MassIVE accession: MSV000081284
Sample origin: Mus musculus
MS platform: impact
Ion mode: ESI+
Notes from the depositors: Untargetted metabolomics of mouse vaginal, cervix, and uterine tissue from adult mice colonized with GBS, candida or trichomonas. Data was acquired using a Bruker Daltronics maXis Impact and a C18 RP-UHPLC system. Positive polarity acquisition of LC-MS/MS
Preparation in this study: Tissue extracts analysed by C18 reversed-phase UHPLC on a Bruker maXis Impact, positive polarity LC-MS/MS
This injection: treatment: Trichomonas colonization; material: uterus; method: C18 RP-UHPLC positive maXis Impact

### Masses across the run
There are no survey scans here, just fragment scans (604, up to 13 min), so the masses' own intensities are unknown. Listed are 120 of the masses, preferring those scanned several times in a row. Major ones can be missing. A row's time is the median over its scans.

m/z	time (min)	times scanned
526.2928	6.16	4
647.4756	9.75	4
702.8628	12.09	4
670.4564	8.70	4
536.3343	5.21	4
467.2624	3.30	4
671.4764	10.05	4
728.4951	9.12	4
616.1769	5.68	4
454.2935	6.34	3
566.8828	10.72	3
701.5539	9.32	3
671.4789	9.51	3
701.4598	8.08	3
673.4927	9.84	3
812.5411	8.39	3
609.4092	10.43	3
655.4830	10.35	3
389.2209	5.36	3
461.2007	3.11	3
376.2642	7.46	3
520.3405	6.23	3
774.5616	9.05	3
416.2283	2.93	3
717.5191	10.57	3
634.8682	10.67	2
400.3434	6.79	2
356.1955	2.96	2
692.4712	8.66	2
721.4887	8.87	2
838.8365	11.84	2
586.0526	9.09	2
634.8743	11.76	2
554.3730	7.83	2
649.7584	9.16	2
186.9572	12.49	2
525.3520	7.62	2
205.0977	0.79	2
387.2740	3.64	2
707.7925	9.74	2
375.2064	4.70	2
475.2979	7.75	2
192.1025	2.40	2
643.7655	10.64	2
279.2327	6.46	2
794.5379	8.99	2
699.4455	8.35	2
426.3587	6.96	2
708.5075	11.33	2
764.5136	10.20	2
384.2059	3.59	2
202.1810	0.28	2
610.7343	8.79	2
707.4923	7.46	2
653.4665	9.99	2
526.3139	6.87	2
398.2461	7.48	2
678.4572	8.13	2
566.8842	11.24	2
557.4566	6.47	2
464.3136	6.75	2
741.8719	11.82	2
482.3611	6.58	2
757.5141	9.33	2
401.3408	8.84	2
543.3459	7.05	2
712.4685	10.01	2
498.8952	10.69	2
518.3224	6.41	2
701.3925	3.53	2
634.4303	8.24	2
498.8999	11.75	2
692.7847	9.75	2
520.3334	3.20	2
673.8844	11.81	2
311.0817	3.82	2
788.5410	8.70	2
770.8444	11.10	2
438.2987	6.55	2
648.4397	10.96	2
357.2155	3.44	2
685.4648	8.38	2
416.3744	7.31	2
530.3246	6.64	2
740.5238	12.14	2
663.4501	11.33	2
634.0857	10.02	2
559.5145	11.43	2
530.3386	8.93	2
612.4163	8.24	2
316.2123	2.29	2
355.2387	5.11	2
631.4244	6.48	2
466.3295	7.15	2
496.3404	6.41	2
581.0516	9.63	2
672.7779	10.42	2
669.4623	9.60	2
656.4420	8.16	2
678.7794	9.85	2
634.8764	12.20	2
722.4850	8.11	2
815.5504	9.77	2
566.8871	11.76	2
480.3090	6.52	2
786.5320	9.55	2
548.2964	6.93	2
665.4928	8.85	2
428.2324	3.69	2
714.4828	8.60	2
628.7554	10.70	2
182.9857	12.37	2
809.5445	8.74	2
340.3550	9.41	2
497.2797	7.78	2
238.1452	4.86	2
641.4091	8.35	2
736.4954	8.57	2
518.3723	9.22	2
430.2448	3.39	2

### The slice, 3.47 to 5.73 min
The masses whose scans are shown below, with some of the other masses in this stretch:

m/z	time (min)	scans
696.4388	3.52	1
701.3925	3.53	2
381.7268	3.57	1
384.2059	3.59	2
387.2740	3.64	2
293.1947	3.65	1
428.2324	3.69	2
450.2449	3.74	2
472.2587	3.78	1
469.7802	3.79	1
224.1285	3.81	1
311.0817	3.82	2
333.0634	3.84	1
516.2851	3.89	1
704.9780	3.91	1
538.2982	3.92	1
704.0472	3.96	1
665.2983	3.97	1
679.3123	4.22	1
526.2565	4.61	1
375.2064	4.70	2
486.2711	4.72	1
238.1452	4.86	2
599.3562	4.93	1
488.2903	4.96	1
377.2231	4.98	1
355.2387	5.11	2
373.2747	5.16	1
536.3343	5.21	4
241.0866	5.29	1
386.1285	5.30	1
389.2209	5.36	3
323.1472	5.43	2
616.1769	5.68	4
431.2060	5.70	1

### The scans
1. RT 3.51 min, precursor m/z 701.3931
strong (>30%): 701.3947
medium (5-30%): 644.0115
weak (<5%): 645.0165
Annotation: Best ion formula, uncertain: C30H62NaO16+. This ion alone may not settle the call.

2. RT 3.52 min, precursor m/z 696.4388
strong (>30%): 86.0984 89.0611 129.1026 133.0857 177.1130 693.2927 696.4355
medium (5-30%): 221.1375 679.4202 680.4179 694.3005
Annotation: [M+NH4]+ of C30H62O16, probably HO-PEG15-OH, OCCOCCOCCOCCOCCOCCOCCOCCOCCOCCOCCOCCOCCOCCOCCO. Estimated probability 0.79. Likely class: Organooxygen compounds.
Annotated peaks:
  m/z 89.0611 C4H9O2+ from *CCOCCO
  m/z 133.0857 C6H13O3+ from *CCOCCOCCO
  m/z 177.1130 C8H17O4+ from *CCOCCOCCOCCO
  m/z 696.4355 C30H66NO16+ precursor
Possible structures for C30H62O16 [M+NH4]+ (probability):
  0.79 HO-PEG15-OH, OCCOCCOCCOCCOCCOCCOCCOCCOCCOCCOCCOCCOCCOCCOCCO
  0.21 not listed

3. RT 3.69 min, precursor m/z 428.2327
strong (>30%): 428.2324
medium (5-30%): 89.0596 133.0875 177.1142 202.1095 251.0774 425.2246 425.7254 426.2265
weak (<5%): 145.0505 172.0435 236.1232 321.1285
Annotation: Small ions: 133.0875 C6H13O3+, 89.0596 C4H9O2+. Formula: undetermined. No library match.

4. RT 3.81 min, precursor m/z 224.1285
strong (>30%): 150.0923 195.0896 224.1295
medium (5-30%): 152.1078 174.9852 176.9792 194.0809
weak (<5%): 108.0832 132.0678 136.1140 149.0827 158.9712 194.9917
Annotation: Best ion formula, uncertain: C12H18NO3+. Estimated probability 0.81.
Annotated peaks:
  m/z 150.0923 C9H12NO+
  m/z 152.1078 C9H14NO+
  m/z 194.0809 C10H12NO3+
  m/z 195.0896 C10H13NO3+•
  m/z 224.1295 C12H18NO3+ precursor

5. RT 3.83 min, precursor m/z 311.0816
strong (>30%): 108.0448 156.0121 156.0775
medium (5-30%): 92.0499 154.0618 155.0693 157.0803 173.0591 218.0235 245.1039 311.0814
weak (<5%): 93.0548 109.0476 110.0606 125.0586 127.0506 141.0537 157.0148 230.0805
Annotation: [M+H]+ of C12H14N4O4S, probably Sulfadimethoxine, COc1cc(NS(=O)(=O)c2ccc(N)cc2)nc(OC)n1. Estimated probability 0.79. Likely class: Benzene and substituted derivatives.
Annotated peaks:
  m/z 92.0499 C6H6N+ from *c1ccc(N)cc1
  m/z 108.0448 C6H6NO+
  m/z 154.0618 C6H8N3O2+ from *Nc1cc(OC)nc(OC)n1
  m/z 156.0121 C6H6NO2S+ from *S(=O)(=O)c1ccc(N)cc1
  m/z 156.0775 C6H10N3O2+ from *Nc1cc(OC)nc(OC)n1
  m/z 218.0235 C6H8N3O4S+ from *S(=O)(=O)Nc1cc(OC)nc(OC)n1
  m/z 245.1039 C12H13N4O2+
  m/z 311.0814 C12H15N4O4S+ precursor
Possible structures for C12H14N4O4S [M+H]+ (probability):
  0.79 Sulfadimethoxine, COc1cc(NS(=O)(=O)c2ccc(N)cc2)nc(OC)n1
  0.09 sulphamoprine, COc1cc(OC)nc(NS(=O)(=O)c2ccc(N)cc2)n1
  0.05 Sulfadoxine, COc1ncnc(NS(=O)(=O)c2ccc(N)cc2)c1OC
  0.07 not listed

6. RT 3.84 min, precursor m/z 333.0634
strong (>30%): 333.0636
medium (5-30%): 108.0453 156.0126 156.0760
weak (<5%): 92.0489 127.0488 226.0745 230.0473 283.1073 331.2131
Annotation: Comes out with scan 5, and the two masses fit one molecule, C12H14N4O4S, as [M+H]+ there and [M+Na]+ here. The ion is then C12H14N4NaO4S+.

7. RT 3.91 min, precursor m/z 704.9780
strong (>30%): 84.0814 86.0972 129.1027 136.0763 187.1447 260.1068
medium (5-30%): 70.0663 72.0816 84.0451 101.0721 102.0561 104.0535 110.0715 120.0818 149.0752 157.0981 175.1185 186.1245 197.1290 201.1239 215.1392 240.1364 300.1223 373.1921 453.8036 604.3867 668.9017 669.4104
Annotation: Small ions: 120.0818 C8H10N+, 102.0561 C4H8NO2+, 101.0721 C4H9N2O+, 86.0972 C5H12N+, 84.0814 C5H10N+, 84.0451 C4H6NO+, 72.0816 C4H10N+, 70.0663 C4H8N+. Formula: undetermined. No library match.

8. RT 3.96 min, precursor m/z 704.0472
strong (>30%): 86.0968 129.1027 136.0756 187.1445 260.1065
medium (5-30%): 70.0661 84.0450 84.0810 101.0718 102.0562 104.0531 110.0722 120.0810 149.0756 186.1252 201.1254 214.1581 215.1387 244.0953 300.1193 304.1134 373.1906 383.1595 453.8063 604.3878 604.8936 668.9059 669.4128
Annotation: Small ions: 120.0810 C8H10N+, 102.0562 C4H8NO2+, 101.0718 C4H9N2O+, 86.0968 C5H12N+, 84.0810 C5H10N+, 84.0450 C4H6NO+, 70.0661 C4H8N+. Formula: undetermined. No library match.

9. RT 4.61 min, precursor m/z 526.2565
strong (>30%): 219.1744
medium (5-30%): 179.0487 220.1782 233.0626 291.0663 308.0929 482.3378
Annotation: Ion C25H40N3O7S+, likely [M+H]+ of C25H39N3O7S; structure open. Estimated probability 0.94. Likely class: Carboxylic acids and derivatives.
Annotated peaks:
  m/z 219.1744 C15H23O+
  m/z 291.0663 C10H15N2O6S+
  m/z 308.0929 C10H18N3O6S+

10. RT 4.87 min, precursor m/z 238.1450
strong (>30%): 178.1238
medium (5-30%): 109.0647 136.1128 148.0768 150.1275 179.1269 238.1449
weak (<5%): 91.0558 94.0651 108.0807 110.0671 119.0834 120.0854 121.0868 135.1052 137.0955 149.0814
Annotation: Ion C13H20NO3+, likely [M+H]+ of C13H19NO3; structure open. Estimated probability 0.86.
Annotated peaks:
  m/z 108.0807 C7H10N+
  m/z 109.0647 C7H9O+
  m/z 121.0868 C5H13O3+
  m/z 136.1128 C9H14N+
  m/z 148.0768 C9H10NO+
  m/z 150.1275 C10H16N+
  m/z 178.1238 C11H16NO+
  m/z 238.1449 C13H20NO3+ precursor

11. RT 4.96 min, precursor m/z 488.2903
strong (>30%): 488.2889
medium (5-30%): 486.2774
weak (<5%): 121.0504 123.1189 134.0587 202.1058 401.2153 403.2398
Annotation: Best ion formula, uncertain: C28H39N3NaO3+. This scan alone may not settle the call.

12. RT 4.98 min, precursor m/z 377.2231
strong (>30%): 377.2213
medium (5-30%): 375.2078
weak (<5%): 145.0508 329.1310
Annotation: Best ion formula, uncertain: C24H29N2O2+. This scan alone may not settle the call.

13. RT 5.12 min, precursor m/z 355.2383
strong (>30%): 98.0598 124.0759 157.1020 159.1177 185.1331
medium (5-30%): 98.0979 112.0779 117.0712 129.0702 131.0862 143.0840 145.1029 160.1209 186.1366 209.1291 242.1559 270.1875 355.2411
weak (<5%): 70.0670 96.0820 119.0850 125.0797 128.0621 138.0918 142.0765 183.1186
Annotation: Best ion formula, uncertain: C22H31N2O2+. Estimated probability 0.77.
Annotated peaks:
  m/z 98.0598 C5H8NO+
  m/z 117.0712 C9H9+
  m/z 124.0759 C7H10NO+
  m/z 129.0702 C10H9+
  m/z 131.0862 C10H11+
  m/z 138.0918 C8H12NO+
  m/z 157.1020 C12H13+
  m/z 159.1177 C12H15+
  m/z 185.1331 C14H17+
  m/z 209.1291 C11H17N2O2+
  m/z 242.1559 C16H20NO+
  m/z 270.1875 C18H24NO+
  m/z 355.2411 C22H31N2O2+ precursor

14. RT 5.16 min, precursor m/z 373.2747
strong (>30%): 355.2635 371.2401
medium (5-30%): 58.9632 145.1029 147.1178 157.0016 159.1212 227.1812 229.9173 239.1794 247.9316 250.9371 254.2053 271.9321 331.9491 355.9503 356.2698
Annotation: Composition C24H37O3+; not identified further. Some main peaks are unassigned, so the spectrum may be mixed.

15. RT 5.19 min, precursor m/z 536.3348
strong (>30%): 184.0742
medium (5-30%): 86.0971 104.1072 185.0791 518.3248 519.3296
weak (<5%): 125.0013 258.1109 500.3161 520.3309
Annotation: Ion C26H51NO8P+, likely [M+H]+ of C26H50NO8P; structure open. Estimated probability 0.81. Likely class: Glycerophospholipids.
Annotated peaks:
  m/z 86.0971 C5H12N+
  m/z 104.1072 C5H14NO+
  m/z 125.0013 C2H6O4P+
  m/z 184.0742 C5H15NO4P+
  m/z 500.3161 C26H47NO6P+
  m/z 518.3248 C26H49NO7P+

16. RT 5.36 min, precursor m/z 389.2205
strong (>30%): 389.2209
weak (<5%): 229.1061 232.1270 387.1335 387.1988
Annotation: Best ion formula, uncertain: C23H30N2NaO2+. This scan alone may not settle the call.

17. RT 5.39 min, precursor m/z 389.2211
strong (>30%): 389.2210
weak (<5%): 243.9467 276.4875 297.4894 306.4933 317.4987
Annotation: Best ion formula, uncertain: C23H30N2NaO2+. This scan alone may not settle the call.

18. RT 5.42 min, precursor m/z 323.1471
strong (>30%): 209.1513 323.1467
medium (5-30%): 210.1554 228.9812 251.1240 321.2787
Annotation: Best ion formula, uncertain: C15H24NaO6+. This scan alone may not settle the call. Estimated probability 0.86.
Annotated peaks:
  m/z 209.1513 C11H22NaO2+
  m/z 323.1467 C15H24NaO6+ precursor

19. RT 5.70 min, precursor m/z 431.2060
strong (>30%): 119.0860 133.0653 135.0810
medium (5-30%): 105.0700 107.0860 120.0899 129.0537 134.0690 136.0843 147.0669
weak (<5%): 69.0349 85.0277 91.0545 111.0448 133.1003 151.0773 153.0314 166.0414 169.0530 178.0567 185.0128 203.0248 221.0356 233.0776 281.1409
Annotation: Best ion formula, uncertain: C24H31O7+. Estimated probability 0.58.
Annotated peaks:
  m/z 105.0700 C8H9+
  m/z 107.0860 C8H11+
  m/z 119.0860 C9H11+
  m/z 133.0653 C9H9O+
  m/z 135.0810 C9H11O+

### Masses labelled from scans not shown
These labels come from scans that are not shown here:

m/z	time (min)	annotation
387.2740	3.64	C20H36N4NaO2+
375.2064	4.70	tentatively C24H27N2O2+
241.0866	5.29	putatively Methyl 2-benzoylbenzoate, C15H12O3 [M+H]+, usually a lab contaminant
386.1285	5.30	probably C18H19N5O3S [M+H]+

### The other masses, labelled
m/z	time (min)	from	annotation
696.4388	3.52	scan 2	likely HO-PEG15-OH, C30H62O16 [M+NH4]+, usually a lab contaminant
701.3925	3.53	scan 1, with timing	probably [M+Na]+ of the molecule that gives 696.4388 (likely HO-PEG15-OH), usually a lab contaminant
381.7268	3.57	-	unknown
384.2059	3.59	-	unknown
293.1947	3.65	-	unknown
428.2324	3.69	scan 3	unknown
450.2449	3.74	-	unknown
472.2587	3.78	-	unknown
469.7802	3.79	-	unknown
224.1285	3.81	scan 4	tentatively C12H18NO3+
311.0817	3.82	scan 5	likely Sulfadimethoxine, C12H14N4O4S [M+H]+, often an added standard
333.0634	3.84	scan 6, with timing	probably [M+Na]+ of the molecule that gives 311.0817 (likely Sulfadimethoxine), often an added standard
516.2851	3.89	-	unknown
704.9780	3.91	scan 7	unknown
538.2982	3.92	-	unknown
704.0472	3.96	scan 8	unknown
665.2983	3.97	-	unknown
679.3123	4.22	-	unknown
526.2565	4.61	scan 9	probably C25H39N3O7S [M+H]+
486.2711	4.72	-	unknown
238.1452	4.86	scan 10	probably C13H19NO3 [M+H]+
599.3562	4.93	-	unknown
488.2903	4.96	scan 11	tentatively C28H39N3NaO3+
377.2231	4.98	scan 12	tentatively C24H29N2O2+
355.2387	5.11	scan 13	tentatively C22H31N2O2+
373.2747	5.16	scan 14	probably C24H37O3+ (the spectrum may be mixed)
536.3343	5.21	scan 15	probably C26H50NO8P [M+H]+
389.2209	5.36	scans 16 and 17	tentatively C23H30N2NaO2+
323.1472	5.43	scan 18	tentatively C15H24NaO6+
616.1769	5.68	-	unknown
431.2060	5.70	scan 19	tentatively C24H31O7+

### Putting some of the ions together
- At 3.52 min, 2 masses probably come from one molecule, likely HO-PEG15-OH (C30H62O16), usually a lab contaminant: 696.4388 [M+NH4]+ and 701.3925 [M+Na]+.
- At 3.82 min, 2 masses probably come from one molecule, likely Sulfadimethoxine (C12H14N4O4S), often an added standard: 311.0817 [M+H]+ and 333.0634 [M+Na]+.